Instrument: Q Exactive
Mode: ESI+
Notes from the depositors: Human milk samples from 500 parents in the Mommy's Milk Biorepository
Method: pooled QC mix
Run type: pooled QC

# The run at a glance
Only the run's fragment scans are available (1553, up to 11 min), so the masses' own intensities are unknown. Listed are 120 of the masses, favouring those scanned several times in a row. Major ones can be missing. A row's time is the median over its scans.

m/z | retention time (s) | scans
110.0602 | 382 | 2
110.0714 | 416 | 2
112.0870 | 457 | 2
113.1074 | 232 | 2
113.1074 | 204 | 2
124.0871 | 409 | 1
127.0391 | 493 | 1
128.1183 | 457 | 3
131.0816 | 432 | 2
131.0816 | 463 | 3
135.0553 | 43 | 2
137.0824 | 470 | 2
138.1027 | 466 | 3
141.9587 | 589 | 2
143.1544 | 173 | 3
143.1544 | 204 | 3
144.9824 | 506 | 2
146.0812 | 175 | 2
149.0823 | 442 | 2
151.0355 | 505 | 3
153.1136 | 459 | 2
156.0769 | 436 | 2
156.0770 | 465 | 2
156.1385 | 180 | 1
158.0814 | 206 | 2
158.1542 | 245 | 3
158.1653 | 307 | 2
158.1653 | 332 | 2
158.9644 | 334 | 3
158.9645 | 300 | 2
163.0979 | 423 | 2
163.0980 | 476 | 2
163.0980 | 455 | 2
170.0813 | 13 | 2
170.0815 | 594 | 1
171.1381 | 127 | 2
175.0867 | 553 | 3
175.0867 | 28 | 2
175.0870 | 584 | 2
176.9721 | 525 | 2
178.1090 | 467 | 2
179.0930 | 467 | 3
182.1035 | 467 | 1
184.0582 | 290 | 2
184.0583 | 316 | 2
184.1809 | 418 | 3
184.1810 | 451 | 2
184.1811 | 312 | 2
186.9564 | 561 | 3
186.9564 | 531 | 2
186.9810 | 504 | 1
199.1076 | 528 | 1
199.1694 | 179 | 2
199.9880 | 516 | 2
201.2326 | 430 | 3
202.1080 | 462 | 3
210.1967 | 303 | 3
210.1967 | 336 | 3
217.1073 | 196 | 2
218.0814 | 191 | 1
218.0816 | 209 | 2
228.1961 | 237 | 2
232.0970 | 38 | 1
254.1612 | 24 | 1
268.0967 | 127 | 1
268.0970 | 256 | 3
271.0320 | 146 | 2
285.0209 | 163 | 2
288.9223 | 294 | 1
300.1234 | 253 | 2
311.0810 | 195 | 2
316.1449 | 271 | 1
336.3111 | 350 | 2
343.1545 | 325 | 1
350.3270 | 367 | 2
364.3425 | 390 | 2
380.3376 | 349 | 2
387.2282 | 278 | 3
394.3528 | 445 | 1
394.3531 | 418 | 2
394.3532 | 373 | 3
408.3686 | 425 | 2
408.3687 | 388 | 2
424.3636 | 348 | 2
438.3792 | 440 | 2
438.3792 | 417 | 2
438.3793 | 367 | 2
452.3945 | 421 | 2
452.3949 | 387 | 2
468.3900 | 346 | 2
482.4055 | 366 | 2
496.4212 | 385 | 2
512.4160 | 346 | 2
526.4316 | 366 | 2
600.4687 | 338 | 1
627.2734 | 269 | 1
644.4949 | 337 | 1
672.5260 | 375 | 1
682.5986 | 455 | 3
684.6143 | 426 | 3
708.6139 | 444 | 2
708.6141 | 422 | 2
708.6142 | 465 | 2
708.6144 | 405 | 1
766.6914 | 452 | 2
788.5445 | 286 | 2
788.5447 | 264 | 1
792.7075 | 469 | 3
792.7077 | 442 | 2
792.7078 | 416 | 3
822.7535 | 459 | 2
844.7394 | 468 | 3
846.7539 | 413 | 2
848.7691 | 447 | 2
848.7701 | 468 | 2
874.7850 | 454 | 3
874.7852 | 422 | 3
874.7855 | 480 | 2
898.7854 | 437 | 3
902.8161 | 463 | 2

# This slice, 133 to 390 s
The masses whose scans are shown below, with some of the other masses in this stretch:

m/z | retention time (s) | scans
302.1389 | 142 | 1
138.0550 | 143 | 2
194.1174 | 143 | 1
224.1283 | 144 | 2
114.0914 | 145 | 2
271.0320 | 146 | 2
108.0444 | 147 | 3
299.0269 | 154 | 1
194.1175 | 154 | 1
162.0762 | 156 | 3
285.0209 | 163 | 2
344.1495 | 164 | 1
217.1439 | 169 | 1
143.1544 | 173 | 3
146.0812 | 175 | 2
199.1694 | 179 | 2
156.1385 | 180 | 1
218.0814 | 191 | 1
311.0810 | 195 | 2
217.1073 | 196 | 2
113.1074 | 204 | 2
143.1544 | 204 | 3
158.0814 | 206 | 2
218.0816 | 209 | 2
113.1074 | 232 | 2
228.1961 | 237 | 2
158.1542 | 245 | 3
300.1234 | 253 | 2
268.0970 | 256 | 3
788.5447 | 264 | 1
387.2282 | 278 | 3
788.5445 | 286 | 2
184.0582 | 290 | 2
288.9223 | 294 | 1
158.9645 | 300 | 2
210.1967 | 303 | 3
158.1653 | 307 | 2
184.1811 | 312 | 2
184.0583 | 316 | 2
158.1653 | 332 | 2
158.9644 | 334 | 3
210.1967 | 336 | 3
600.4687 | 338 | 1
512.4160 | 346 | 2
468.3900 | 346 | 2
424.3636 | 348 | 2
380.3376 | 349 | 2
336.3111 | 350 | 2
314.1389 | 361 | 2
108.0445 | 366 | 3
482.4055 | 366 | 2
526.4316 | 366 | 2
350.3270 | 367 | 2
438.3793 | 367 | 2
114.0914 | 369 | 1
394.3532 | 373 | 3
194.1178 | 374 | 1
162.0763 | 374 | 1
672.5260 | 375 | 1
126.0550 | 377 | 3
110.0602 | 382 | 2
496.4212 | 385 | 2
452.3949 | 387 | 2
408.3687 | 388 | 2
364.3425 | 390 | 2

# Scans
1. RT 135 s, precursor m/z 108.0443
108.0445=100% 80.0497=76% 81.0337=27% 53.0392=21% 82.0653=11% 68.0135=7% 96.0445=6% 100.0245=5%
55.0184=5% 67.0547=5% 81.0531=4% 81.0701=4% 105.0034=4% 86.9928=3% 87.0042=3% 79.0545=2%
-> Ion formula C6H6NO+; adduct and structure open.
Annotated peaks: 53.0392 C4H5+; 55.0184 C3H3O+; 68.0135 C3H2NO+; 80.0497 C5H6N+; 81.0337 C5H5O+; 108.0445 precursor
Structure candidates, most likely first: 3-amino-4-hydroxycyclohexa-2,5-dien-1-one, NC1=CC(=O)C=CC1O as [M+H-H2O]+, p=18%; Pyridine-3-carbaldehyde, O=Cc1cccnc1 as [M+H]+, p=5%; none of these, p=77%

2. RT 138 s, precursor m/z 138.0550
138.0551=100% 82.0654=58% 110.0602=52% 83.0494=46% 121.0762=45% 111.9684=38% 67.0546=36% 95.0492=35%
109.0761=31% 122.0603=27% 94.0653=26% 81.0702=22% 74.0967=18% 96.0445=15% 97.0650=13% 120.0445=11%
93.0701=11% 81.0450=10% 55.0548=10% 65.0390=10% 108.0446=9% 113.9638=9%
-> Ion formula C7H8NO2+; adduct and structure open.
Annotated peaks: 55.0548 C4H7+; 65.0390 C5H5+; 67.0546 C5H7+; 82.0654 C5H8N+; 83.0494 C5H7O+; 94.0653 C6H8N+; 95.0492 C6H7O+; 96.0445 C5H6NO+; 108.0446 C6H6NO+; 110.0602 C6H8NO+; 120.0445 C7H6NO+; 138.0551 precursor

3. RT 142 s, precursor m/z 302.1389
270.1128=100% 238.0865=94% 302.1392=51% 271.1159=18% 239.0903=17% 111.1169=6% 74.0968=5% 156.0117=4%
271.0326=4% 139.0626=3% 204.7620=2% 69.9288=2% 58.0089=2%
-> C17H20NO4+; most likely C17H19NO4 as [M+H]+. No structure assigned.
Annotated peaks: 74.0968 C4H12N+; 111.1169 C8H15+; 238.0865 C15H12NO2+; 270.1128 C16H16NO3+; 302.1392 precursor
Structure candidates for C17H19NO4 [M+H]+, most likely first: COC(=O)C1=C(C)NC(C)=C(C(=O)OC)C1c1ccccc1, p=10%; CCc1ccc(C2C(C(=O)OC)=CNC=C2C(=O)OC)cc1, p=3%; none of these, p=87%

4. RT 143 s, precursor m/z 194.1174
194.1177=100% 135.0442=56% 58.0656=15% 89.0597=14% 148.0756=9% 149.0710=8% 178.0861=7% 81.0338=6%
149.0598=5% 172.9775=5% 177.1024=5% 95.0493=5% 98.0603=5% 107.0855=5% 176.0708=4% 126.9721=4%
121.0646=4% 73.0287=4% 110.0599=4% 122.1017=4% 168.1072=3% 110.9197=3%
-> Ion formula C11H16NO2+; adduct and structure open.
Annotated peaks: 58.0656 C3H8N+; 73.0287 C3H5O2+; 81.0338 C5H5O+; 95.0493 C6H7O+; 98.0603 C5H8NO+; 107.0855 C8H11+; 110.0599 C6H8NO+; 121.0646 C8H9O+; 135.0442 C8H7O2+; 148.0756 C9H10NO+; 149.0598 C9H9O2+; 178.0861 C10H12NO2+; 194.1177 precursor
Structure candidates, most likely first: (3-carboxyphenyl)methyl-trimethylazanium, C[N+](C)(C)Cc1cccc(C(=O)O)c1 as [M]+, p=21%; (4-carboxyphenyl)methyl-trimethylazanium, C[N+](C)(C)Cc1ccc(C(=O)O)cc1 as [M]+, p=15%; 1,3-Benzodioxolylbutanamine, CCC(N)Cc1ccc2c(c1)OCO2 as [M+H]+, p=8%; C[N+](C)(C)Cc1ccc2c(c1)OCO2 as [M]+ (in silico), p=3%; none of these, p=53%

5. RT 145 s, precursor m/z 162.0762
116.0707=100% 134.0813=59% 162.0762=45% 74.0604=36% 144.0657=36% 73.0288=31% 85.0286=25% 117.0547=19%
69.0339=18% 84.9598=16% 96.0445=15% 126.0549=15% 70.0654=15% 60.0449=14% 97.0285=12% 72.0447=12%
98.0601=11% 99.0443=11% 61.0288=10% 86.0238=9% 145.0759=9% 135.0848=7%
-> Ion formula C6H12NO4+; adduct and structure open.
Annotated peaks: 60.0449 C2H6NO+; 61.0288 C2H5O2+; 69.0339 C4H5O+; 70.0654 C4H8N+; 72.0447 C3H6NO+; 73.0288 C3H5O2+; 74.0604 C3H8NO+; 85.0286 C4H5O2+; 86.0238 C3H4NO2+; 96.0445 C5H6NO+; 97.0285 C5H5O2+; 98.0601 C5H8NO+; 99.0443 C5H7O2+; 116.0707 C5H10NO2+; 117.0547 C5H9O3+; 126.0549 C6H8NO2+; 134.0813 C5H12NO3+; 144.0657 C6H10NO3+; 162.0762 precursor

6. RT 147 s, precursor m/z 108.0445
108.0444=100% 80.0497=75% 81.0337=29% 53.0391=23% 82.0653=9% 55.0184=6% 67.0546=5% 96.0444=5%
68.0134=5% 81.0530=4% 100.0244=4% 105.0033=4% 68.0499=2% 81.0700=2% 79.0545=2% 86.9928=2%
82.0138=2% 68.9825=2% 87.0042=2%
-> Ion formula C6H6NO+; adduct and structure open.
Annotated peaks: 53.0391 C4H5+; 55.0184 C3H3O+; 68.0134 C3H2NO+; 80.0497 C5H6N+; 81.0337 C5H5O+; 108.0444 precursor
Structure candidates, most likely first: 3-amino-4-hydroxycyclohexa-2,5-dien-1-one, NC1=CC(=O)C=CC1O as [M+H-H2O]+, p=18%; Pyridine-3-carbaldehyde, O=Cc1cccnc1 as [M+H]+, p=5%; none of these, p=77%

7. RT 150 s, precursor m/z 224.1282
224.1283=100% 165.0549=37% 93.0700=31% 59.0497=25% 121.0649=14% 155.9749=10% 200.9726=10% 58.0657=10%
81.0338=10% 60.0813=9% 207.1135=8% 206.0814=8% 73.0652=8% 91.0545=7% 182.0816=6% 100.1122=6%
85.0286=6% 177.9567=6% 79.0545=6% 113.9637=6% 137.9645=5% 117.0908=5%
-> Ion formula C12H18NO3+; adduct and structure open.
Annotated peaks: 58.0657 C3H8N+; 59.0497 C3H7O+; 60.0813 C3H10N+; 73.0652 C4H9O+; 79.0545 C6H7+; 81.0338 C5H5O+; 85.0286 C4H5O2+; 91.0545 C7H7+; 93.0700 C7H9+; 100.1122 C6H14N+; 117.0908 C6H13O2+; 121.0649 C8H9O+; 165.0549 C9H9O3+; 182.0816 C9H12NO3+; 224.1283 precursor

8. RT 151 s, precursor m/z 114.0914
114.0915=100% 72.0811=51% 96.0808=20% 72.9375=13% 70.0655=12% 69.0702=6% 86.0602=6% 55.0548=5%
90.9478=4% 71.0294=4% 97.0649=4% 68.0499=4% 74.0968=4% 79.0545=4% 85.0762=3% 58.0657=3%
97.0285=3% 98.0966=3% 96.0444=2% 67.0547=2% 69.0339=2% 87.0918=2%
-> Ion formula C6H12NO+; adduct and structure open.
Annotated peaks: 55.0548 C4H7+; 58.0657 C3H8N+; 67.0547 C5H7+; 68.0499 C4H6N+; 69.0339 C4H5O+; 69.0702 C5H9+; 70.0655 C4H8N+; 72.0811 C4H10N+; 79.0545 C6H7+; 86.0602 C4H8NO+; 96.0808 C6H10N+; 97.0649 C6H9O+; 114.0915 precursor

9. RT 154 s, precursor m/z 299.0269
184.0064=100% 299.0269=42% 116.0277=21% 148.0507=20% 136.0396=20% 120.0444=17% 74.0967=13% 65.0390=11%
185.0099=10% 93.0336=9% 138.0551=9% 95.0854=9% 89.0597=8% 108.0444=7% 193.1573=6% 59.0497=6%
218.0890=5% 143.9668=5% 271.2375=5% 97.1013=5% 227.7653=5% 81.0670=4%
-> Level 3: related to the [M+H]+ ion of sulfamethizole, Cc1nnc(NS(=O)(=O)c2ccc(N)cc2)s1, with +CO (+27.9949 Da). Formula C10H10N4O3S2, [M+H]+. The scaffold is a hypothesis.
Annotated peaks: 65.0390 C5H5+; 93.0336 C6H5O+; 108.0444 C6H6NO+; 116.0277 C3H6N3S+; 120.0444 C7H6NO+; 136.0396 C7H6NO2+; 138.0551 C7H8NO2+; 148.0507 C7H6N3O+; 184.0064 C7H6NO3S+; 299.0269 precursor

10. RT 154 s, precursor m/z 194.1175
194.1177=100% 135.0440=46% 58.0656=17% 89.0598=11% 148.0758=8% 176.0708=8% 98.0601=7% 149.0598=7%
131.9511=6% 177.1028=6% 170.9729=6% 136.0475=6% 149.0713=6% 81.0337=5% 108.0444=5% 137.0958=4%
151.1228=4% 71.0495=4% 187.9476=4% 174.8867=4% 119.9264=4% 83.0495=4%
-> Ion formula C11H16NO2+; adduct and structure open.
Annotated peaks: 58.0656 C3H8N+; 71.0495 C4H7O+; 81.0337 C5H5O+; 83.0495 C5H7O+; 98.0601 C5H8NO+; 108.0444 C6H6NO+; 135.0440 C8H7O2+; 137.0958 C9H13O+; 148.0758 C9H10NO+; 149.0598 C9H9O2+; 194.1177 precursor
Structure candidates, most likely first: (3-carboxyphenyl)methyl-trimethylazanium, C[N+](C)(C)Cc1cccc(C(=O)O)c1 as [M]+, p=21%; (4-carboxyphenyl)methyl-trimethylazanium, C[N+](C)(C)Cc1ccc(C(=O)O)cc1 as [M]+, p=15%; 1,3-Benzodioxolylbutanamine, CCC(N)Cc1ccc2c(c1)OCO2 as [M+H]+, p=8%; C[N+](C)(C)Cc1ccc2c(c1)OCO2 as [M]+ (in silico), p=3%; none of these, p=53%

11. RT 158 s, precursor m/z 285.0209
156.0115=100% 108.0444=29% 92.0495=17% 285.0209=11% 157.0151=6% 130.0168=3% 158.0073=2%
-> Ion formula C10H10ClN4O2S+; adduct and structure open.
Annotated peaks: 92.0495 C6H6N+; 108.0444 C6H6NO+; 156.0115 C6H6NO2S+; 285.0209 precursor

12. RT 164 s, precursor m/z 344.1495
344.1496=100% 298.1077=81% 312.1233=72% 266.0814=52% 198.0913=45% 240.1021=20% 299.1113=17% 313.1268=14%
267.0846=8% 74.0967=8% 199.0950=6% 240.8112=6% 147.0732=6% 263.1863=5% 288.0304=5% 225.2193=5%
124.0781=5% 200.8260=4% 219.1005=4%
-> C19H22NO5+; most likely C19H21NO5 as [M+H]+. No structure assigned.
Annotated peaks: 74.0967 C4H12N+; 198.0913 C13H12NO+; 240.1021 C15H14NO2+; 266.0814 C16H12NO3+; 298.1077 C17H16NO4+; 312.1233 C18H18NO4+; 344.1496 precursor

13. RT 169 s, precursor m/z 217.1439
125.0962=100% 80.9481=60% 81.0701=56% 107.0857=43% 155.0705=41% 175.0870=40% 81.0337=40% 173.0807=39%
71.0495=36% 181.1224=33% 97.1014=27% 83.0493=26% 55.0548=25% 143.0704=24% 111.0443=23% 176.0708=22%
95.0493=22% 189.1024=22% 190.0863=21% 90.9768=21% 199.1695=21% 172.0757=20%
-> Ion formula C11H21O4+; adduct and structure open. This ion alone may not settle the call.
Annotated peaks: 55.0548 C4H7+; 71.0495 C4H7O+; 81.0337 C5H5O+; 81.0701 C6H9+; 83.0493 C5H7O+; 95.0493 C6H7O+; 97.1014 C7H13+; 107.0857 C8H11+; 111.0443 C6H7O2+; 125.0962 C8H13O+; 143.0704 C7H11O3+; 155.0705 C8H11O3+; 173.0807 C8H13O4+; 181.1224 C11H17O2+

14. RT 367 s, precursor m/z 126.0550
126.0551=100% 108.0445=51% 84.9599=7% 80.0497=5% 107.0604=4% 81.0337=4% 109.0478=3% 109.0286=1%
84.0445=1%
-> Ion formula C6H8NO2+; adduct and structure open.
Annotated peaks: 80.0497 C5H6N+; 81.0337 C5H5O+; 108.0445 C6H6NO+; 126.0551 precursor

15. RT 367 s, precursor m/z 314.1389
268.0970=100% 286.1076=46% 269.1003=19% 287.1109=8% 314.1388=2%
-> Coumarin 314, CCOC(=O)c1cc2cc3c4c(c2oc1=O)CCCN4CCC3; C18H19NO4, [M+H]+. No standard was run.
Annotated peaks: 268.0970 C16H14NO3+; 286.1076 C16H16NO4+; 314.1388 precursor
Structure candidates for C18H19NO4 [M+H]+, most likely first: Coumarin 314, CCOC(=O)c1cc2cc3c4c(c2oc1=O)CCCN4CCC3, p=94%; none of these, p=6%

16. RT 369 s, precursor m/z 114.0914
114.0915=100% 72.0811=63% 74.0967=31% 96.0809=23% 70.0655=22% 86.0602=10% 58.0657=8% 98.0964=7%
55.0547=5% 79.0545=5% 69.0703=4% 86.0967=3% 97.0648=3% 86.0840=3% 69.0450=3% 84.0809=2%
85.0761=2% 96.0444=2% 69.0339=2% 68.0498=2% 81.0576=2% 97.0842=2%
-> Ion formula C6H12NO+; adduct and structure open.
Annotated peaks: 55.0547 C4H7+; 58.0657 C3H8N+; 69.0703 C5H9+; 70.0655 C4H8N+; 72.0811 C4H10N+; 79.0545 C6H7+; 86.0602 C4H8NO+; 86.0967 C5H12N+; 96.0809 C6H10N+; 97.0648 C6H9O+; 114.0915 precursor

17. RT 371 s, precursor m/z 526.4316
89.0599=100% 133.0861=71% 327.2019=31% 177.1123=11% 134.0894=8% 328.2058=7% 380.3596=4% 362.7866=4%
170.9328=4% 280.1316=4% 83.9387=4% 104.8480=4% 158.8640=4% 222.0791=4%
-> C27H60NO8+; most likely C27H56O8 as [M+NH4]+. No structure assigned.
Annotated peaks: 327.2019 C14H31O8+
Structure candidates for C27H56O8 [M+NH4]+, most likely first: CCCCCCCCCCCCCOCCOCCOCCOCCOCCOCCOCCO, p=19%; CCCCCCCCCCCC(C)OCCOCCOCCOCCOCCOCCOCCO (in silico), p=10%; none of these, p=71%

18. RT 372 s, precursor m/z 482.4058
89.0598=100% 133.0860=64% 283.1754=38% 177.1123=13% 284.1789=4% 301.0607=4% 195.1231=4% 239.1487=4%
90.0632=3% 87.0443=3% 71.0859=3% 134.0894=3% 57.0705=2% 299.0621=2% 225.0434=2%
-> C25H56NO7+; most likely C25H52O7 as [M+NH4]+. No structure assigned. Likely class: Organooxygen compounds.
Annotated peaks: 283.1754 C12H27O7+
Structure candidates for C25H52O7 [M+NH4]+, most likely first: CCCCCCCCCCCCCOCCOCCOCCOCCOCCOCCO, p=28%; CCCCCCCCCCCC(C)OCCOCCOCCOCCOCCOCCO (in silico), p=6%; none of these, p=66%

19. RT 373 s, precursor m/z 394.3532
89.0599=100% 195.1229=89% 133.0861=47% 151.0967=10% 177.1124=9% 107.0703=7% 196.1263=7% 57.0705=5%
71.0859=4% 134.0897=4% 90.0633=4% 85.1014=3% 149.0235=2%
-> C21H48NO5+; most likely C21H44O5 as [M+NH4]+. No structure assigned.
Annotated peaks: 57.0705 C4H9+; 71.0859 C5H11+; 107.0703 C4H11O3+; 151.0967 C6H15O4+; 195.1229 C8H19O5+
Structure candidates for C21H44O5 [M+NH4]+, most likely first: 2-[2-[2-(2-tridecoxyethoxy)ethoxy]ethoxy]ethanol, CCCCCCCCCCCCCOCCOCCOCCOCCO, p=13%; 2-[2-[2-(2-tridecan-7-yloxyethoxy)ethoxy]ethoxy]ethanol, CCCCCCC(CCCCCC)OCCOCCOCCOCCO, p=6%; CCCCCCCCCCCC(C)OCCOCCOCCOCCO (in silico), p=4%; none of these, p=77%

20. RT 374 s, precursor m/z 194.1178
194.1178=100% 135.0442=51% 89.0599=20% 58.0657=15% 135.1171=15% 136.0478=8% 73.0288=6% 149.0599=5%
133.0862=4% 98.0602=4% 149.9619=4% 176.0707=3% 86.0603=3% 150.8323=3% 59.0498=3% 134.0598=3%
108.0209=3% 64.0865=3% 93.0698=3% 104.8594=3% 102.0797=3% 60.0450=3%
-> Ion formula C11H16NO2+; adduct and structure open.
Annotated peaks: 58.0657 C3H8N+; 59.0498 C3H7O+; 60.0450 C2H6NO+; 73.0288 C3H5O2+; 86.0603 C4H8NO+; 93.0698 C7H9+; 98.0602 C5H8NO+; 134.0598 C8H8NO+; 135.0442 C8H7O2+; 135.1171 C10H15+; 149.0599 C9H9O2+; 194.1178 precursor
Structure candidates, most likely first: (3-carboxyphenyl)methyl-trimethylazanium, C[N+](C)(C)Cc1cccc(C(=O)O)c1 as [M]+, p=22%; (4-carboxyphenyl)methyl-trimethylazanium, C[N+](C)(C)Cc1ccc(C(=O)O)cc1 as [M]+, p=17%; 1,3-Benzodioxolylbutanamine, CCC(N)Cc1ccc2c(c1)OCO2 as [M+H]+, p=11%; C[N+](C)(C)CC(=O)c1ccc(O)cc1 as [M]+ (in silico), p=3%; none of these, p=47%

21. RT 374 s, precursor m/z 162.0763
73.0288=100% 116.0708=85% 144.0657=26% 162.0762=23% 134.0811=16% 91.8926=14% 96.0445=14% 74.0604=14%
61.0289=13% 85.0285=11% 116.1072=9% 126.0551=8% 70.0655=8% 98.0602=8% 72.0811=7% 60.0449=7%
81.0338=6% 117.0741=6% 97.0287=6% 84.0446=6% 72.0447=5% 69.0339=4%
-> Ion formula C6H12NO4+; adduct and structure open.
Annotated peaks: 60.0449 C2H6NO+; 61.0289 C2H5O2+; 69.0339 C4H5O+; 70.0655 C4H8N+; 72.0447 C3H6NO+; 72.0811 C4H10N+; 73.0288 C3H5O2+; 74.0604 C3H8NO+; 81.0338 C5H5O+; 84.0446 C4H6NO+; 85.0285 C4H5O2+; 96.0445 C5H6NO+; 97.0287 C5H5O2+; 98.0602 C5H8NO+; 116.0708 C5H10NO2+; 126.0551 C6H8NO2+; 134.0811 C5H12NO3+; 144.0657 C6H10NO3+; 162.0762 precursor

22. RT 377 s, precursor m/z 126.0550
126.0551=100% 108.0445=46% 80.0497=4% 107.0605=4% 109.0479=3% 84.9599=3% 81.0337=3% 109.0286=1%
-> Ion formula C6H8NO2+; adduct and structure open.
Annotated peaks: 80.0497 C5H6N+; 81.0337 C5H5O+; 108.0445 C6H6NO+; 126.0551 precursor

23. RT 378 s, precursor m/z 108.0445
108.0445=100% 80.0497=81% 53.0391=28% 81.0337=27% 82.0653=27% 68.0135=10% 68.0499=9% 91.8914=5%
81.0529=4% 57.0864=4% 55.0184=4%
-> Ion formula C6H6NO+; adduct and structure open.
Annotated peaks: 53.0391 C4H5+; 55.0184 C3H3O+; 68.0135 C3H2NO+; 80.0497 C5H6N+; 81.0337 C5H5O+; 108.0445 precursor

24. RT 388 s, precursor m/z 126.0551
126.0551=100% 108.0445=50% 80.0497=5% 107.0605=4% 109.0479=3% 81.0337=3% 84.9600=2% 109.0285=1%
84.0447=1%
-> Ion formula C6H8NO2+; adduct and structure open.
Annotated peaks: 80.0497 C5H6N+; 81.0337 C5H5O+; 108.0445 C6H6NO+; 126.0551 precursor

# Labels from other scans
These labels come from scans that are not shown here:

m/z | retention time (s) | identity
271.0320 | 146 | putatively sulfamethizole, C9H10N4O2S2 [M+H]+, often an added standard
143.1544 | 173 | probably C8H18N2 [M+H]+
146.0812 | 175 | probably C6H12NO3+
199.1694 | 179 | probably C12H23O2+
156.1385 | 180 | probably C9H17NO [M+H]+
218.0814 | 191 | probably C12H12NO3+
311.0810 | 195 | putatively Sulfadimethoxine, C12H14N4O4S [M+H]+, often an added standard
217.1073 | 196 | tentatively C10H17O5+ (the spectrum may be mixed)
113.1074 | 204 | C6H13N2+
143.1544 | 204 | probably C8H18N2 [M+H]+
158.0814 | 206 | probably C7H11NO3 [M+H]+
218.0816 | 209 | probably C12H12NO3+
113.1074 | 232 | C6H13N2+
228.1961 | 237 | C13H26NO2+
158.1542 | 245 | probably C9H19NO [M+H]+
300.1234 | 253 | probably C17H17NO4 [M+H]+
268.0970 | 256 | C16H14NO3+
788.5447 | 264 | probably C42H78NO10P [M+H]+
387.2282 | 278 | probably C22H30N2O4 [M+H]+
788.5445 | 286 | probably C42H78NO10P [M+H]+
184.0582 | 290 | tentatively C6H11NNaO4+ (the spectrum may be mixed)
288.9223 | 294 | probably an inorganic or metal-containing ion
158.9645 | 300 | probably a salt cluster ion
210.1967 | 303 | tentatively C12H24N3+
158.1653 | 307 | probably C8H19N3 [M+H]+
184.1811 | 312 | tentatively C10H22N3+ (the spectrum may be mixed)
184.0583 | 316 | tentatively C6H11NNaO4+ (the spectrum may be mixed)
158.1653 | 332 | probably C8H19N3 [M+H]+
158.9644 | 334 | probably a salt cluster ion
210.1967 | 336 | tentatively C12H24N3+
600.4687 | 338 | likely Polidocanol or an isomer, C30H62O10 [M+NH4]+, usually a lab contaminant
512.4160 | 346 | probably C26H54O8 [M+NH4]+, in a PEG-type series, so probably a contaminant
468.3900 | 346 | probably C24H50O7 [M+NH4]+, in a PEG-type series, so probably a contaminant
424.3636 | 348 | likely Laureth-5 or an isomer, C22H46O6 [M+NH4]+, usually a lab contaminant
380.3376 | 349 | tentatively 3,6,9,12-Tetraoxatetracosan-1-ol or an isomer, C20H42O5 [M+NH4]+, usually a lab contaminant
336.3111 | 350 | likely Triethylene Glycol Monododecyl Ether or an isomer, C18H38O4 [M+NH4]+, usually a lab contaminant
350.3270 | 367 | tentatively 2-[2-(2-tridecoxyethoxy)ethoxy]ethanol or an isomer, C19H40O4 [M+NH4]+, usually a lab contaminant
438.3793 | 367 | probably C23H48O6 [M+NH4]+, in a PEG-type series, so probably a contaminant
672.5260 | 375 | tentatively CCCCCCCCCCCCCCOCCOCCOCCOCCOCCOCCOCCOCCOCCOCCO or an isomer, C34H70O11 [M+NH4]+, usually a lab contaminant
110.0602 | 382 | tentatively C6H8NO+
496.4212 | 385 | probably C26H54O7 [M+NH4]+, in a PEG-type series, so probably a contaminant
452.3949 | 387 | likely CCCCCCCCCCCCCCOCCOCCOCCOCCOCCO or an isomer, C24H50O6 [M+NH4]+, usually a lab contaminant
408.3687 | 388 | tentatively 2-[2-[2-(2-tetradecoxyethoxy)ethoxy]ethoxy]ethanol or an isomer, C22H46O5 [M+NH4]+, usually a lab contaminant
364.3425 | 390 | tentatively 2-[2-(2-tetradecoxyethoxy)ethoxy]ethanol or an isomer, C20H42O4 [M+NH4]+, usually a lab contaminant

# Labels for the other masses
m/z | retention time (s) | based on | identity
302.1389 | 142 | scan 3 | probably C17H19NO4 [M+H]+
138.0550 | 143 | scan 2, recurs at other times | C7H8NO2+ (perhaps background, or a peak's tail)
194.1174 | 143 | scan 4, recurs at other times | C11H16NO2+ (perhaps background, or a peak's tail)
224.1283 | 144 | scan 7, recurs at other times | C12H18NO3+ (perhaps background, or a peak's tail)
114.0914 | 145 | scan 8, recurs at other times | C6H12NO+ (perhaps background, or a peak's tail)
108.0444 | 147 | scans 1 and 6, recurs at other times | C6H6NO+ (perhaps background, or a peak's tail)
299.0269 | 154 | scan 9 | probably C10H10N4O3S2 [M+H]+
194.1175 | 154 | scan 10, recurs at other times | C11H16NO2+ (perhaps background, or a peak's tail)
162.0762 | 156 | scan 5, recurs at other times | C6H12NO4+ (perhaps background, or a peak's tail)
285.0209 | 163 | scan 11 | C10H10ClN4O2S+
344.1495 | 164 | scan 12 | probably C19H21NO5 [M+H]+
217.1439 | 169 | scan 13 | probably C11H21O4+
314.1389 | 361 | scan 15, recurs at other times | Coumarin 314, C18H19NO4 [M+H]+, usually a lab contaminant (perhaps background, or a peak's tail)
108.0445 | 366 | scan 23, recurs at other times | C6H6NO+ (perhaps background, or a peak's tail)
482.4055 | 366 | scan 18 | probably C25H52O7 [M+NH4]+, in a PEG-type series, so probably a contaminant
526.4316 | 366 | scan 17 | probably C27H56O8 [M+NH4]+, in a PEG-type series, so probably a contaminant
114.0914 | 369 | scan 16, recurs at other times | C6H12NO+ (perhaps background, or a peak's tail)
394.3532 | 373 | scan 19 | probably C21H44O5 [M+NH4]+, in a PEG-type series, so probably a contaminant
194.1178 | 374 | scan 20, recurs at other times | C11H16NO2+ (perhaps background, or a peak's tail)
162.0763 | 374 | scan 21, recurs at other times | C6H12NO4+ (perhaps background, or a peak's tail)
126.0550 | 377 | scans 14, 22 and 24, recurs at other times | C6H8NO2+ (perhaps background, or a peak's tail)